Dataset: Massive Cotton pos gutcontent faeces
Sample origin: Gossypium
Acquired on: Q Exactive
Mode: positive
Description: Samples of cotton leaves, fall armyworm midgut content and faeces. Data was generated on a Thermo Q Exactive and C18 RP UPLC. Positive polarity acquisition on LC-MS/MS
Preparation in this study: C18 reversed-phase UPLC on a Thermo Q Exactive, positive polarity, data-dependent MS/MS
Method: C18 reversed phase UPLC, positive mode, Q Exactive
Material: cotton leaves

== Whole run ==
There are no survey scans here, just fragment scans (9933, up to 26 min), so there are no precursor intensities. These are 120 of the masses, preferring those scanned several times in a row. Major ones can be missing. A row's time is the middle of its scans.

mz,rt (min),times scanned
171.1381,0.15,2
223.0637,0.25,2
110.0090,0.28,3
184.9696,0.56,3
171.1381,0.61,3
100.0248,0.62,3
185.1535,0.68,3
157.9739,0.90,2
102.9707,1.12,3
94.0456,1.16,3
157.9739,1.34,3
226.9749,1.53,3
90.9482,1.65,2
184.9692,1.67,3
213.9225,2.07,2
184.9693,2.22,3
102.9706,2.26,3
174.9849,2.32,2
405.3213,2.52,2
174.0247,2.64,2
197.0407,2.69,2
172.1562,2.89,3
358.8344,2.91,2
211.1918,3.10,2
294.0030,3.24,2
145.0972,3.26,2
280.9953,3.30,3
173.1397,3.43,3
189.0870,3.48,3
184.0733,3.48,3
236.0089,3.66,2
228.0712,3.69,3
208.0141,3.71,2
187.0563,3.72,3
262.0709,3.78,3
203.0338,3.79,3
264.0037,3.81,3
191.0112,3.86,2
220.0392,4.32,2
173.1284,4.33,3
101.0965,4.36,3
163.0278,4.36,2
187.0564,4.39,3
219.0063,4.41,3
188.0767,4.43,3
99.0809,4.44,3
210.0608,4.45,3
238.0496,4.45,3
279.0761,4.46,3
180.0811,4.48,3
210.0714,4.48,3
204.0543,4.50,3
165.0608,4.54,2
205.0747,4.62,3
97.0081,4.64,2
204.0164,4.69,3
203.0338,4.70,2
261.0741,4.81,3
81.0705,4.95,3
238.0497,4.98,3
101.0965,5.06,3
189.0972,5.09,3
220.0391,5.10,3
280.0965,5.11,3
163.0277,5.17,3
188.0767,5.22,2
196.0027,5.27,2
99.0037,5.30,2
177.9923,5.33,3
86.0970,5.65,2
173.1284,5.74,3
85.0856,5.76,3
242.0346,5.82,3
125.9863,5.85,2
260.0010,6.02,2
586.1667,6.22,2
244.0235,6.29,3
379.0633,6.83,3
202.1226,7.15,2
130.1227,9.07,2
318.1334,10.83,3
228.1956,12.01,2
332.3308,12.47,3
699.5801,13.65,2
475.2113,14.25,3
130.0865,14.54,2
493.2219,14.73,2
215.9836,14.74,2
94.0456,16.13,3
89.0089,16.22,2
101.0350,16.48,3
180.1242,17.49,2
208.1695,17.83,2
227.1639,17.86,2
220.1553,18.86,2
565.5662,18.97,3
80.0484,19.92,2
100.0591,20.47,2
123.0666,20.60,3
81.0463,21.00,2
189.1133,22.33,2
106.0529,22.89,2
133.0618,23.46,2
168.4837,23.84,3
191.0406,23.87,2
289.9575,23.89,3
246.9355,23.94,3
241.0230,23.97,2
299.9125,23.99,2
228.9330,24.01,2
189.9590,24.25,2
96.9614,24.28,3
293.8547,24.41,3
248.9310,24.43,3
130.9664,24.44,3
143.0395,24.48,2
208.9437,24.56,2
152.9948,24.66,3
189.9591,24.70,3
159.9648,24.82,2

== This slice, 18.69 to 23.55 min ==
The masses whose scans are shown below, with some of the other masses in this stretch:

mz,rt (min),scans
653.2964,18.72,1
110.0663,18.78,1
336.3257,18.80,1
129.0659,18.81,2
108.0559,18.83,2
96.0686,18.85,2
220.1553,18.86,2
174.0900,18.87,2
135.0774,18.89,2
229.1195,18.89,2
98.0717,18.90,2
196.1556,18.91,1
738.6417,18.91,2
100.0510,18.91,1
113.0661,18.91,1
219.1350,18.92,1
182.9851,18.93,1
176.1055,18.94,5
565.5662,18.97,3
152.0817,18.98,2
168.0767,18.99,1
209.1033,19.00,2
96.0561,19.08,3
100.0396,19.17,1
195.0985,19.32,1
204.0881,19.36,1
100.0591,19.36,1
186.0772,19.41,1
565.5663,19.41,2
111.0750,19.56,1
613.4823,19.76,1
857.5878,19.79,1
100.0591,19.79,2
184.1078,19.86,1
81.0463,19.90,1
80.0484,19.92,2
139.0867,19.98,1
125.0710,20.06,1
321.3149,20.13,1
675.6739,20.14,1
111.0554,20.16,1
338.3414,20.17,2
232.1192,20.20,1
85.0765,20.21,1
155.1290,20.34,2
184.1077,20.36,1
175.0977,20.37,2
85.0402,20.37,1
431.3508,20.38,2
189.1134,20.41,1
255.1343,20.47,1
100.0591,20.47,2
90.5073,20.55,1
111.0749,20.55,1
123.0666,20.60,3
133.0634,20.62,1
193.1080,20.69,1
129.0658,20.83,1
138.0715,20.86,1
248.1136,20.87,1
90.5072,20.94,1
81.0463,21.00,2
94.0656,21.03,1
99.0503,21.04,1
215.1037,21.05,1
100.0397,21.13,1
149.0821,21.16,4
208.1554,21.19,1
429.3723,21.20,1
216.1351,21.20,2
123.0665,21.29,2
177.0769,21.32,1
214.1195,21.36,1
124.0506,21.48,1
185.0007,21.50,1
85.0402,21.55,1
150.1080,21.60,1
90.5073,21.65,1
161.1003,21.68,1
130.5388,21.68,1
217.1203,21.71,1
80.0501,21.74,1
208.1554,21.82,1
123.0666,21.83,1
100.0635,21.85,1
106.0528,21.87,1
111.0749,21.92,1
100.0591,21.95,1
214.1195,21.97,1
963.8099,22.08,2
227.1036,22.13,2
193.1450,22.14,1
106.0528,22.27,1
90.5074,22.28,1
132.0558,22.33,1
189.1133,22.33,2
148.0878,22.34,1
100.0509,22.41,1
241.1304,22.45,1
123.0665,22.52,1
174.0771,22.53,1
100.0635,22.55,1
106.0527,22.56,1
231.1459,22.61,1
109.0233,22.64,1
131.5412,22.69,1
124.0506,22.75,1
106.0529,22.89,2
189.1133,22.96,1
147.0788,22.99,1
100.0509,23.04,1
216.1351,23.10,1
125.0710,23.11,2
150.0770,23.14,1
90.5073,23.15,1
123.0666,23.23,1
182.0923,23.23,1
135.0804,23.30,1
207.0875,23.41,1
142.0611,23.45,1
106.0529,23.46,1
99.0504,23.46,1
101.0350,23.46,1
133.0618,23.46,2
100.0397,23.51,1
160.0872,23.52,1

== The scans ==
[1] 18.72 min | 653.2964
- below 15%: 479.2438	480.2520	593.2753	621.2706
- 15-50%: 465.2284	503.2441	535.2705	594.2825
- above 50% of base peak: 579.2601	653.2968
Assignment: Ion C37H41N4O7+, likely [M+H]+ of C37H40N4O7; structure open.

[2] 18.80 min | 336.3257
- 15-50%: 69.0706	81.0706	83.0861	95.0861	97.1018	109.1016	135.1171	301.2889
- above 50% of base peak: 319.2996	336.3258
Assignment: Ion C22H42NO+, likely [M+H]+ of C22H41NO; structure open. Estimated probability 0.92.
Peak assignments:
- 336.3258 C22H42NO+ precursor
- 319.2996 C22H39O+ (NH3 lost)
- 135.1171 C10H15+
- 109.1016 C8H13+
- 97.1018 C7H13+
- 95.0861 C7H11+
- 83.0861 C6H11+
- 81.0706 C6H9+
- 69.0706 C5H9+

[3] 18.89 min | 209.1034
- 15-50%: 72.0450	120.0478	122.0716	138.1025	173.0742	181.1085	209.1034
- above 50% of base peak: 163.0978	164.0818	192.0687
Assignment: Ion C9H13N4O2+, likely [M+H]+ of C9H12N4O2; structure open. A better scan would help confirm this. Estimated probability 0.70.
Peak assignments:
- 209.1034 C9H13N4O2+ precursor
- 181.1085 C8H13N4O+ (CO lost)
- 164.0818 C8H10N3O+ (CH3NO lost)
- 163.0978 C8H11N4+ (CH2O2 lost)
- 138.1025 C7H12N3+ (C2HNO2 lost)
- 122.0716 C6H8N3+ (C3H5NO2 lost)
- 72.0450 C3H6NO+

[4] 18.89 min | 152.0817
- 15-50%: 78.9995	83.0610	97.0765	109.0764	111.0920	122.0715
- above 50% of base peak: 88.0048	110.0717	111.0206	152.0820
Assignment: Ion formula C7H10N3O+; adduct and structure open. A better scan would help confirm this.

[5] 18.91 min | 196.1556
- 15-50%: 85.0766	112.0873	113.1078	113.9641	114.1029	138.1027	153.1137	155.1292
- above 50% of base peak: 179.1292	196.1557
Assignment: Ion formula C9H18N5+; adduct and structure open. Estimated probability 0.93.
Peak assignments:
- 196.1557 C9H18N5+ precursor
- 179.1292 C9H15N4+ (NH3 lost)
- 155.1292 C7H15N4+ (C2H3N lost)
- 153.1137 C7H13N4+ (C2H5N lost)
- 138.1027 C7H12N3+ (C2H6N2 lost)
- 114.1029 C5H12N3+ (C4H6N2 lost)
- 113.1078 C6H13N2+ (C3H5N3 lost)
- 112.0873 C5H10N3+ (C4H8N2 lost)
- 85.0766 C4H9N2+

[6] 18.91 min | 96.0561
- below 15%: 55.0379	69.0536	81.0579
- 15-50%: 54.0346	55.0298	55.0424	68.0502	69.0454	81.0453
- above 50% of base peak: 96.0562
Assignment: Tentative composition C4H6N3+. Estimated probability 0.70.
Chance of each structure for C4H5N3 [M+H]+:
- 0.14 2-aminopyrimidine, Nc1ncccn1
- 0.86 none of these
Peak assignments:
- 96.0562 C4H6N3+ precursor
- 69.0454 C3H5N2+ (HCN lost)
- 55.0298 C2H3N2+ (C2H3N lost)
- 54.0346 C3H4N+ (CH2N2 lost)

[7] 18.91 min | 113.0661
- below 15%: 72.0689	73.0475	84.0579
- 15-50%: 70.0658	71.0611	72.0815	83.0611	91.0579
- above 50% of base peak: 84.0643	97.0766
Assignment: Not annotated.

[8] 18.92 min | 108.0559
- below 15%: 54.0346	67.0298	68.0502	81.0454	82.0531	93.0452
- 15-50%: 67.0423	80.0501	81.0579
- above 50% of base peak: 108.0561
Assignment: Ion C5H6N3+, likely [M+H]+ of C5H5N3; structure open.

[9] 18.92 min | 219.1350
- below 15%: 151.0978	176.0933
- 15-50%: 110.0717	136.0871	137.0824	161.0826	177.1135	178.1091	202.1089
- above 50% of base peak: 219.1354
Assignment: Tentative composition C10H15N6+. Estimated probability 0.74.
Peak assignments:
- 219.1354 C10H15N6+ precursor
- 202.1089 C10H12N5+ (NH3 lost)
- 178.1091 C8H12N5+ (C2H3N lost)
- 176.0933 C8H10N5+ (C2H5N lost)
- 161.0826 C8H9N4+ (C2H6N2 lost)
- 151.0978 C7H11N4+ (C3H4N2 lost)
- 137.0824 C6H9N4+ (C4H6N2 lost)
- 136.0871 C7H10N3+ (C3H5N3 lost)
- 110.0717 C5H8N3+

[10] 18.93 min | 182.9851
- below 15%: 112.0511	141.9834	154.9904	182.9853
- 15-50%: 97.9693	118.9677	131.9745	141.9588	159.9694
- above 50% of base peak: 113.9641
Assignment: Likely iron adduct ion: FeC5H7N2O2+. Estimated probability 0.93.

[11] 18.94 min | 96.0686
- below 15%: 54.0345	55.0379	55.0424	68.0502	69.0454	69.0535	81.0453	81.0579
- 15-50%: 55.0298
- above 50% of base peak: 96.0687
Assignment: Fragments with one fitting formula: 81.0453 C4H5N2+, 69.0454 C3H5N2+, 68.0502 C4H6N+, 55.0298 C2H3N2+, 54.0345 C3H4N+.

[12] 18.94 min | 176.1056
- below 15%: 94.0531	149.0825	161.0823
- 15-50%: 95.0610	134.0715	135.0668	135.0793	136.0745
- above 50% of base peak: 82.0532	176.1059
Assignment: Fragments with one fitting formula: 149.0825 C7H9N4+, 135.0668 C6H7N4+, 134.0715 C7H8N3+.

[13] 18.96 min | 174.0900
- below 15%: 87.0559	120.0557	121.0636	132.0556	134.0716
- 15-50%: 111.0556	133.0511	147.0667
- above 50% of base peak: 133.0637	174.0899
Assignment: Fragments with one fitting formula: 134.0716 C7H8N3+, 133.0511 C6H5N4+, 132.0556 C7H6N3+, 120.0557 C6H6N3+.

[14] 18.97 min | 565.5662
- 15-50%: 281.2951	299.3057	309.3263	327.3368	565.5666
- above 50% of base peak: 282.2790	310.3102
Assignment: Ion formula C36H73N2O2+; adduct and structure open.

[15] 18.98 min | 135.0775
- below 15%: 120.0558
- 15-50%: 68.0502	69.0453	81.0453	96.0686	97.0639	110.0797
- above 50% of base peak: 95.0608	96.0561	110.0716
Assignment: Losses from the precursor: 3 H2O to 81.0453. Fragments with one fitting formula: 120.0558 C6H6N3+, 69.0453 C3H5N2+, 68.0502 C4H6N+.

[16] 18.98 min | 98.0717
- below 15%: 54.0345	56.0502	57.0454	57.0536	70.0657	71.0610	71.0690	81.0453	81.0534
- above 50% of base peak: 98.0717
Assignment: Ranked ion formulas (unconfirmed): C4H8N3+, score 0.88. Top candidate: [M+H]+ of C4H7N3. If C4H8N3+: peaks explained: 81.0453 C4H5N2+, 71.0610 C3H7N2+, 57.0454 C2H5N2+, 56.0502 C3H6N+, 54.0345 C3H4N+. Losses from the precursor: NH3 to 81.0453, HCN to 71.0610.

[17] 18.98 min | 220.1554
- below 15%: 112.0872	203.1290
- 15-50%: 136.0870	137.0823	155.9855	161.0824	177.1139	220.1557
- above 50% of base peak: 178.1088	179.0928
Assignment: Tentative composition C11H18N5+. Estimated probability 0.52.
Peak assignments:
- 220.1557 C11H18N5+ precursor
- 203.1290 C11H15N4+ (NH3 lost)
- 178.1088 C8H12N5+ (C3H6 lost)
- 161.0824 C8H9N4+ (C3H9N lost)
- 137.0823 C6H9N4+ (C5H9N lost)
- 136.0870 C7H10N3+ (C4H8N2 lost)
- 112.0872 C5H10N3+

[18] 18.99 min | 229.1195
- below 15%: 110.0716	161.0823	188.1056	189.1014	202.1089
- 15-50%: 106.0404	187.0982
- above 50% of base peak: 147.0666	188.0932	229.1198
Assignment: Tentative composition C11H13N6+. Estimated probability 0.57.
Peak assignments:
- 229.1198 C11H13N6+ precursor
- 202.1089 C10H12N5+ (HCN lost)
- 189.1014 C9H11N5+•
- 188.1056 C10H12N4+•
- 188.0932 C9H10N5+ (C2H3N lost)
- 187.0982 C10H11N4+ (CH2N2 lost)
- 161.0823 C8H9N4+ (C3H4N2 lost)
- 147.0666 C7H7N4+ (C4H6N2 lost)
- 110.0716 C5H8N3+
- 106.0404 C5H4N3+

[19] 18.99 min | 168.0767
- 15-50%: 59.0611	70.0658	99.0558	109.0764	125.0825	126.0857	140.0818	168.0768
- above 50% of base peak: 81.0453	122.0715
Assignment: Ion C7H10N3O2+, likely [M+H]+ of C7H9N3O2; structure open. Estimated probability 0.73.
Chance of each structure for C7H9N3O2 [M+H]+:
- 0.17 2-(4-amino-2-methylpyrimidin-5-yl)acetic acid, Cc1ncc(CC(=O)O)c(N)n1
- 0.05 Spinacine, O=C(O)C1Cc2[nH]cnc2CN1
- 0.78 none of these
Peak assignments:
- 168.0768 C7H10N3O2+ precursor
- 140.0818 C6H10N3O+ (CO lost)
- 122.0715 C6H8N3+ (CH2O2 lost)
- 109.0764 C6H9N2+ (CHNO2 lost)
- 99.0558 C4H7N2O+ (C3H3NO lost)
- 81.0453 C4H5N2+ (C3H5NO2 lost)
- 70.0658 C4H8N+ (C3H2N2O2 lost)
- 59.0611 C2H7N2+

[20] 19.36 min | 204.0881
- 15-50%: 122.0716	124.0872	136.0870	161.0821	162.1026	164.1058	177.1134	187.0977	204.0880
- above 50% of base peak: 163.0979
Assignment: Losses from the precursor: HNCO to 161.0821. Fragments with one fitting formula: 136.0870 C7H10N3+, 124.0872 C6H10N3+, 122.0716 C6H8N3+.

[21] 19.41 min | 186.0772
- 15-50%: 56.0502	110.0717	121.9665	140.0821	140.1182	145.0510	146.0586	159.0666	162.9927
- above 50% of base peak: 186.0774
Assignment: Tentative composition C9H8N5+. This spectrum alone may not be enough to confirm it.

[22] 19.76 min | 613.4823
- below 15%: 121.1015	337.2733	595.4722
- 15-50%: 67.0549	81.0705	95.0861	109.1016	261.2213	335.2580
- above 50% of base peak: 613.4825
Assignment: Ion formula C39H65O5+; adduct and structure open. Estimated probability 1.00. Likely class: Glycerolipids.
Peak assignments:
- 613.4825 C39H65O5+ precursor
- 595.4722 C39H63O4+ (H2O lost)
- 121.1015 C9H13+
- 109.1016 C8H13+
- 95.0861 C7H11+
- 81.0705 C6H9+
- 67.0549 C5H7+

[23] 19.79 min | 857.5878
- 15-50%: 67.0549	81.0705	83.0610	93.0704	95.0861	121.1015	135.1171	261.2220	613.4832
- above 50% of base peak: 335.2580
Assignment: Fragments with one fitting formula: 135.1171 C10H15+, 121.1015 C9H13+, 95.0861 C7H11+, 93.0704 C7H9+, 83.0610 C4H7N2+, 81.0705 C6H9+, 67.0549 C5H7+.

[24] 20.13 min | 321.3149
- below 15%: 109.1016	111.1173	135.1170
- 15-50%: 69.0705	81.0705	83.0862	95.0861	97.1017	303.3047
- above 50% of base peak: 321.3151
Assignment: Ion formula C22H41O+; adduct and structure open. Estimated probability 1.00. Likely class: Fatty Acyls. May be an in-source fragment.
Peak assignments:
- 321.3151 C22H41O+ precursor
- 303.3047 C22H39+ (H2O lost)
- 135.1170 C10H15+
- 111.1173 C8H15+
- 109.1016 C8H13+
- 97.1017 C7H13+
- 95.0861 C7H11+
- 83.0862 C6H11+
- 81.0705 C6H9+
- 69.0705 C5H9+

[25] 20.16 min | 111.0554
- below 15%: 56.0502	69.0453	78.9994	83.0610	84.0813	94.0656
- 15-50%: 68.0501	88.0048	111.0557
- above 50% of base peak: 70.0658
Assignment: Tentative composition C5H7N2O+. Another ion of the same compound would help confirm this.

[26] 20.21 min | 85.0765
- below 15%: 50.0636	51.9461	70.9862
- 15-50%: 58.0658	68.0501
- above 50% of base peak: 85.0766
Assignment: Ion formula C4H9N2+; adduct and structure open. Estimated probability 0.91.
Peak assignments:
- 85.0766 C4H9N2+ precursor
- 68.0501 C4H6N+ (NH3 lost)
- 58.0658 C3H8N+ (HCN lost)

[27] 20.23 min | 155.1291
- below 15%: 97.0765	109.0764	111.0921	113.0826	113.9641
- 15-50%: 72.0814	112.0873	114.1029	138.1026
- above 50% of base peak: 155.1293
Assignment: Ion formula C7H15N4+; adduct and structure open. A better scan would help confirm this. Estimated probability 0.98.
Peak assignments:
- 155.1293 C7H15N4+ precursor
- 138.1026 C7H12N3+ (NH3 lost)
- 114.1029 C5H12N3+ (C2H3N lost)
- 113.0826 C4H9N4+ (C3H6 lost)
- 112.0873 C5H10N3+ (C2H5N lost)
- 111.0921 C6H11N2+ (CH4N2 lost)
- 109.0764 C6H9N2+ (CH6N2 lost)
- 97.0765 C5H9N2+ (C2H6N2 lost)
- 72.0814 C4H10N+ (C3H5N3 lost)

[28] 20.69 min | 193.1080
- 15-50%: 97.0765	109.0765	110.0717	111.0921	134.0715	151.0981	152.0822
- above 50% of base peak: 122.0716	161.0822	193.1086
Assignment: Tentative composition C9H13N4O+. Estimated probability 0.81.
Peak assignments:
- 193.1086 C9H13N4O+ precursor
- 161.0822 C8H9N4+ (CH4O lost)
- 152.0822 C7H10N3O+ (C2H3N lost)
- 151.0981 C7H11N4+ (C2H2O lost)
- 134.0715 C7H8N3+ (C2H5NO lost)
- 122.0716 C6H8N3+ (C3H5NO lost)
- 111.0921 C6H11N2+ (C3H2N2O lost)
- 110.0717 C5H8N3+ (C4H5NO lost)
- 109.0765 C6H9N2+ (C3H4N2O lost)
- 97.0765 C5H9N2+ (C4H4N2O lost)

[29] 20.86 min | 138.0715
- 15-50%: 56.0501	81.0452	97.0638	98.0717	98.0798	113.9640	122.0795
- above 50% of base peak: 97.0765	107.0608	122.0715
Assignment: No confident match or formula.

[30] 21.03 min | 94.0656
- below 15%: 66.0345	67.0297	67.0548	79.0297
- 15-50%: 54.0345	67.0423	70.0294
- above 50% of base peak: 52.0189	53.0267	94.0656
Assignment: Losses from the precursor: C2H4 to 66.0345, C3H6 to 52.0189. Fragments with one fitting formula: 67.0548 C5H7+, 66.0345 C4H4N+, 54.0345 C3H4N+, 52.0189 C3H2N+.

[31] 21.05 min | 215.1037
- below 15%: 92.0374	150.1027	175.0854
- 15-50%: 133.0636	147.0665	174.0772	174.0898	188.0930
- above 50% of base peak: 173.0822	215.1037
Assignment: Tentative composition C10H11N6+. This spectrum alone may not be enough to confirm it. Estimated probability 0.83.
Peak assignments:
- 215.1037 C10H11N6+ precursor
- 188.0930 C9H10N5+ (HCN lost)
- 174.0898 C9H10N4+•
- 174.0772 C8H8N5+ (C2H3N lost)
- 173.0822 C9H9N4+ (CH2N2 lost)
- 147.0665 C7H7N4+ (C3H4N2 lost)
- 133.0636 C7H7N3+•
- 92.0374 C5H4N2+•

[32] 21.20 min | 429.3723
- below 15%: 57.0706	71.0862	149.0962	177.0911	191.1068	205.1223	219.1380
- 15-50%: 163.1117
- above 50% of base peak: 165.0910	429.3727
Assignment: Ion formula C29H49O2+; adduct and structure open. Estimated probability 0.99. Likely class: Prenol lipids.
Chance of each structure:
- 0.12 Cc1c(C)c2c(c(C)c1O)C=CC(C)(CCCC(C)CCCC(C)CCCC(C)C)O2 as [M+H]+
- 0.09 Tocopherylquinone, CC1=C(C)C(=O)C(CCC(C)(O)CCCC(C)CCCC(C)CCCC(C)C)=C(C)C1=O as [M+H-H2O]+
- 0.04 Cc1c(C)c2c(c(C)c1O)CCC(C)(CCCC(C)CCCC(C)CCCC(C)(C)O)O2 as [M+H-H2O]+
- 0.03 13-hydroxy-alpha-tocopherol, Cc1c(C)c2c(c(C)c1O)CCC(C)(CCCC(C)CCCC(C)CCCC(C)CO)O2 as [M+H-H2O]+
- 0.72 none of these
Peak assignments:
- 429.3727 C29H49O2+ precursor
- 219.1380 C14H19O2+
- 205.1223 C13H17O2+
- 191.1068 C12H15O2+
- 177.0911 C11H13O2+
- 165.0910 C10H13O2+
- 163.1117 C11H15O+
- 149.0962 C10H13O+
- 71.0862 C5H11+
- 57.0706 C4H9+

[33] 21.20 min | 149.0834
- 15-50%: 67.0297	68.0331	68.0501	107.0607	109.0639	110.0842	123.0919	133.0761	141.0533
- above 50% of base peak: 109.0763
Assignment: Fragments with one fitting formula: 107.0607 C6H7N2+, 68.0501 C4H6N+, 67.0297 C3H3N2+.

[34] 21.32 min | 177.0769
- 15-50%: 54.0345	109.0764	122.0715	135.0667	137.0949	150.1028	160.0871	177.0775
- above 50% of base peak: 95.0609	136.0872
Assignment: Ion formula C8H9N4O+; adduct and structure open. Estimated probability 0.93.
Peak assignments:
- 177.0775 C8H9N4O+ precursor
- 135.0667 C6H7N4+ (C2H2O lost)
- 122.0715 C6H8N3+ (C2HNO lost)
- 109.0764 C6H9N2+ (C2N2O lost)
- 95.0609 C5H7N2+ (C3H2N2O lost)
- 54.0345 C3H4N+

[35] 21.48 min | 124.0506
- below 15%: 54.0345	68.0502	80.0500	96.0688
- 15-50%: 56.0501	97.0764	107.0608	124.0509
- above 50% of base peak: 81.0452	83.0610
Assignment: Ion C5H6N3O+, likely [M+H]+ of C5H5N3O; structure open.

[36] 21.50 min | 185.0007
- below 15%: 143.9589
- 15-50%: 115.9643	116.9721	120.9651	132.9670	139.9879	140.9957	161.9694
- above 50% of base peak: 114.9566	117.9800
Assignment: Reads as inorganic or metal-containing ion. Estimated probability 0.80.

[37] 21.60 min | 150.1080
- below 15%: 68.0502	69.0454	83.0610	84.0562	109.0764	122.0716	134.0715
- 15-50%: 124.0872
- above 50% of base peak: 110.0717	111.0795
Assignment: No confident match or formula.

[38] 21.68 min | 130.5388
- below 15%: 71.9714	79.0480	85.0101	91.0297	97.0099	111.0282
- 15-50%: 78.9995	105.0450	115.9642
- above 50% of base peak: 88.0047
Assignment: No confident match or formula.

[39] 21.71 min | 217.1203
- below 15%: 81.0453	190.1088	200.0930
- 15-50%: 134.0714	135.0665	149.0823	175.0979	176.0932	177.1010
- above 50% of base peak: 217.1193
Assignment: Tentative composition C10H13N6+. Estimated probability 0.74.
Peak assignments:
- 217.1193 C10H13N6+ precursor
- 200.0930 C10H10N5+ (NH3 lost)
- 190.1088 C9H12N5+ (HCN lost)
- 177.1010 C8H11N5+•
- 176.0932 C8H10N5+ (C2H3N lost)
- 175.0979 C9H11N4+ (CH2N2 lost)
- 149.0823 C7H9N4+ (C3H4N2 lost)
- 135.0665 C6H7N4+ (C4H6N2 lost)
- 134.0714 C7H8N3+ (C3H5N3 lost)
- 81.0453 C4H5N2+

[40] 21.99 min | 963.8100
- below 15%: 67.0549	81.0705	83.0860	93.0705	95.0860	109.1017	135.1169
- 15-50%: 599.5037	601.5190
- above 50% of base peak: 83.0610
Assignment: Fragments with one fitting formula: 109.1017 C8H13+, 95.0860 C7H11+, 83.0610 C4H7N2+, 81.0705 C6H9+, 67.0549 C5H7+.

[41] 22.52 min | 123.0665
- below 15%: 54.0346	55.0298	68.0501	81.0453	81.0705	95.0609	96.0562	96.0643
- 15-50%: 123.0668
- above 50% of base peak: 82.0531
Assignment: Ion formula C5H7N4+; adduct and structure open. Estimated probability 0.99.
Peak assignments:
- 123.0668 C5H7N4+ precursor
- 81.0453 C4H5N2+ (CH2N2 lost)
- 54.0346 C3H4N+ (C2H3N3 lost)

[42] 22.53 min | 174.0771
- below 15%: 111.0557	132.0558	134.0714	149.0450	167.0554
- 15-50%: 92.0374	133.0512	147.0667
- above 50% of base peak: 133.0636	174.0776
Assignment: Ion formula C8H8N5+; adduct and structure open. Estimated probability 0.97.
Peak assignments:
- 174.0776 C8H8N5+ precursor
- 147.0667 C7H7N4+ (HCN lost)
- 134.0714 C7H8N3+ (CN2 lost)
- 133.0636 C7H7N3+•
- 133.0512 C6H5N4+ (C2H3N lost)
- 132.0558 C7H6N3+ (CH2N2 lost)
- 92.0374 C5H4N2+•

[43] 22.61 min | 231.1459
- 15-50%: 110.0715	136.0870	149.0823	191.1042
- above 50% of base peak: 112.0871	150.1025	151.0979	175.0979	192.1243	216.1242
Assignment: Fragments with one fitting formula: 112.0871 C5H10N3+, 110.0715 C5H8N3+. Possible markers: 110.0715 (histidine immonium).

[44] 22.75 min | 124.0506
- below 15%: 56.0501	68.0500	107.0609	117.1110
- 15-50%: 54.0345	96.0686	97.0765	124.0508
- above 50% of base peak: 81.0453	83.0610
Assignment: Ion C5H6N3O+, likely [M+H]+ of C5H5N3O; structure open.

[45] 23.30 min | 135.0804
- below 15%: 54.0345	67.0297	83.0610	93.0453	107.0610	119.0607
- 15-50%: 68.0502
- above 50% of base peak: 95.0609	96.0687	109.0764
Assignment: Fragments with one fitting formula: 119.0607 C7H7N2+, 95.0609 C5H7N2+, 93.0453 C5H5N2+, 68.0502 C4H6N+.

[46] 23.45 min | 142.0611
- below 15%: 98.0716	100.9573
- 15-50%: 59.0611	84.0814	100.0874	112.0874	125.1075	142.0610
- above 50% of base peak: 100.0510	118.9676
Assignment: Ion C5H8N3O2+, likely [M+H]+ of C5H7N3O2; structure open.

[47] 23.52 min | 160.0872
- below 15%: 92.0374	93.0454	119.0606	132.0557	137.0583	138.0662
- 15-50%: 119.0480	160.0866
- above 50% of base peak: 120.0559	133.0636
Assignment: Ion formula C9H10N3+; adduct and structure open. Estimated probability 0.95.
Peak assignments:
- 160.0866 C9H10N3+ precursor
- 133.0636 C7H7N3+•
- 132.0557 C7H6N3+ (C2H4 lost)
- 120.0559 C6H6N3+ (C3H4 lost)
- 119.0606 C7H7N2+ (C2H3N lost)
- 119.0480 C6H5N3+•
- 93.0454 C5H5N2+ (C4H5N lost)

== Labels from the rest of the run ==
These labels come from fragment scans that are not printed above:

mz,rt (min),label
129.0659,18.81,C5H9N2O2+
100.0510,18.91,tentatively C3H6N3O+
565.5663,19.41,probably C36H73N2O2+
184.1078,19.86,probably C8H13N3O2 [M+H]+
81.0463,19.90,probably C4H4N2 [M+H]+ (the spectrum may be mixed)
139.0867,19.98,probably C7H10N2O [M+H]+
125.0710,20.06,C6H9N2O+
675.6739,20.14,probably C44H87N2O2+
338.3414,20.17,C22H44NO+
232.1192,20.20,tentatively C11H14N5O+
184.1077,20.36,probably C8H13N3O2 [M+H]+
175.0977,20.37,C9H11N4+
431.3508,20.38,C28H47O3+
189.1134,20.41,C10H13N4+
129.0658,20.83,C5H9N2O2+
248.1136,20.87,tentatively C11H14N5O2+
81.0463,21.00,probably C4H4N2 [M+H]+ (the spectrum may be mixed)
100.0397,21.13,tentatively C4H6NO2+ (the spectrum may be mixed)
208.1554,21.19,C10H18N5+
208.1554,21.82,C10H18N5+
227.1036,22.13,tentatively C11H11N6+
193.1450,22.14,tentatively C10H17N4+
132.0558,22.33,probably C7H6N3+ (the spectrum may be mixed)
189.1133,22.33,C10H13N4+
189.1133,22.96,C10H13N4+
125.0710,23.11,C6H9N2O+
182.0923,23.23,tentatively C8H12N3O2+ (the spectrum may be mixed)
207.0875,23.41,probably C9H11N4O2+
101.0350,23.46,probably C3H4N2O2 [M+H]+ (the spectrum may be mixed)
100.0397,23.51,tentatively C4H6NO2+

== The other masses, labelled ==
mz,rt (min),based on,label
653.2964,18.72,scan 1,probably C37H40N4O7 [M+H]+
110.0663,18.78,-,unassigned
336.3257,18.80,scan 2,probably C22H41NO [M+H]+
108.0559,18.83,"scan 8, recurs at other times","probably C5H5N3 [M+H]+ (perhaps background, or a peak's tail)"
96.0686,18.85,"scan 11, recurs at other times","unassigned (perhaps background, or a peak's tail)"
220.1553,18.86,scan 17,tentatively C11H18N5+
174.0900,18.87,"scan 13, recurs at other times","unassigned (perhaps background, or a peak's tail)"
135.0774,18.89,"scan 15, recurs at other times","unassigned (perhaps background, or a peak's tail)"
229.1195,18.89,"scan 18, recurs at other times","tentatively C11H13N6+ (perhaps background, or a peak's tail)"
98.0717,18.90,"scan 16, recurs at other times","unassigned (perhaps background, or a peak's tail)"
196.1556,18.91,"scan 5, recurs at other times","C9H18N5+ (perhaps background, or a peak's tail)"
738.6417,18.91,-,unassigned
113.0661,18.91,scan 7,unassigned
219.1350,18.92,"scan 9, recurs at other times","tentatively C10H15N6+ (perhaps background, or a peak's tail)"
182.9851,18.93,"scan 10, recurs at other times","probably an iron adduct ion (perhaps background, or a peak's tail)"
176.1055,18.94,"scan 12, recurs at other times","unassigned (perhaps background, or a peak's tail)"
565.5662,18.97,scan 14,probably C36H73N2O2+
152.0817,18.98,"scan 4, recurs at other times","probably C7H10N3O+ (perhaps background, or a peak's tail)"
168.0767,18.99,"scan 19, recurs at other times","probably C7H9N3O2 [M+H]+ (perhaps background, or a peak's tail)"
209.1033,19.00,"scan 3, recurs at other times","probably C9H12N4O2 [M+H]+ (perhaps background, or a peak's tail)"
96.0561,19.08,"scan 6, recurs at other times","tentatively C4H6N3+ (perhaps background, or a peak's tail)"
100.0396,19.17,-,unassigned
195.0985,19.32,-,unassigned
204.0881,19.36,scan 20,unassigned
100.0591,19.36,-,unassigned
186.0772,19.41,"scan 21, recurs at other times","tentatively C9H8N5+ (perhaps background, or a peak's tail)"
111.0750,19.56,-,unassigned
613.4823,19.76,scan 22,C39H65O5+
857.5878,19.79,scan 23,unassigned
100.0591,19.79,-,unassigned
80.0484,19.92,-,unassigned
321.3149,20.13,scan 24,C22H41O+
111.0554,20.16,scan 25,tentatively C5H7N2O+
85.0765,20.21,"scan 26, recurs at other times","C4H9N2+ (perhaps background, or a peak's tail)"
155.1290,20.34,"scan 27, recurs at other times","probably C7H15N4+ (perhaps background, or a peak's tail)"
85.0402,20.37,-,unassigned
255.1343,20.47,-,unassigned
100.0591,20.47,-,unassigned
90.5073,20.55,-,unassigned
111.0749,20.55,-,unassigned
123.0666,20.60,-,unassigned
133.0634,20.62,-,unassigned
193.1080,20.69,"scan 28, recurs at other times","tentatively C9H13N4O+ (perhaps background, or a peak's tail)"
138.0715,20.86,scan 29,unassigned
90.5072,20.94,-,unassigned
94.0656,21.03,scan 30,unassigned
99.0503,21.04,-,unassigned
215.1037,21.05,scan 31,tentatively C10H11N6+
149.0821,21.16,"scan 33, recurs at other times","unassigned (perhaps background, or a peak's tail)"
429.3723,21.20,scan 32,C29H49O2+
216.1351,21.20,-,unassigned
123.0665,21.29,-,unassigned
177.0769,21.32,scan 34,C8H9N4O+
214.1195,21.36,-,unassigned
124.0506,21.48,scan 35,probably C5H5N3O [M+H]+
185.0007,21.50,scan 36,probably an inorganic or metal-containing ion
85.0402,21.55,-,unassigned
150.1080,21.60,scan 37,unassigned
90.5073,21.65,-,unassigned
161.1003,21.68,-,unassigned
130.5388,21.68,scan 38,unassigned
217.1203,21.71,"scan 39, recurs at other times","tentatively C10H13N6+ (perhaps background, or a peak's tail)"
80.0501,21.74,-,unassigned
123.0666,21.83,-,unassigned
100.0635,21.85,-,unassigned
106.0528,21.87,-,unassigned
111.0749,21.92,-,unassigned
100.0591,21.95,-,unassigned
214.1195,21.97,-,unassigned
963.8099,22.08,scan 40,unassigned
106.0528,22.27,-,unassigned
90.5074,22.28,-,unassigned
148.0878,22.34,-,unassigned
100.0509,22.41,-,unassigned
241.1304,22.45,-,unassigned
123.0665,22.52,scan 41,C5H7N4+
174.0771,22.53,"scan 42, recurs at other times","C8H8N5+ (perhaps background, or a peak's tail)"
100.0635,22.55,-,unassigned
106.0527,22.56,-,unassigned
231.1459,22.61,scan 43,unassigned
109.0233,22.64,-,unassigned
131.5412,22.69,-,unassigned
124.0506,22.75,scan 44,probably C5H5N3O [M+H]+
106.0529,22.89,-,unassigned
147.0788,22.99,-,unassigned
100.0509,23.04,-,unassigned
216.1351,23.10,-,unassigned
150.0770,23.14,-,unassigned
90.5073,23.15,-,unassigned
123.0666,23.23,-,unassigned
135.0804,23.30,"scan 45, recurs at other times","unassigned (perhaps background, or a peak's tail)"
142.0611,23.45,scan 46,probably C5H7N3O2 [M+H]+
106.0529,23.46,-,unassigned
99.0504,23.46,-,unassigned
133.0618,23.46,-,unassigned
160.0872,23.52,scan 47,C9H10N3+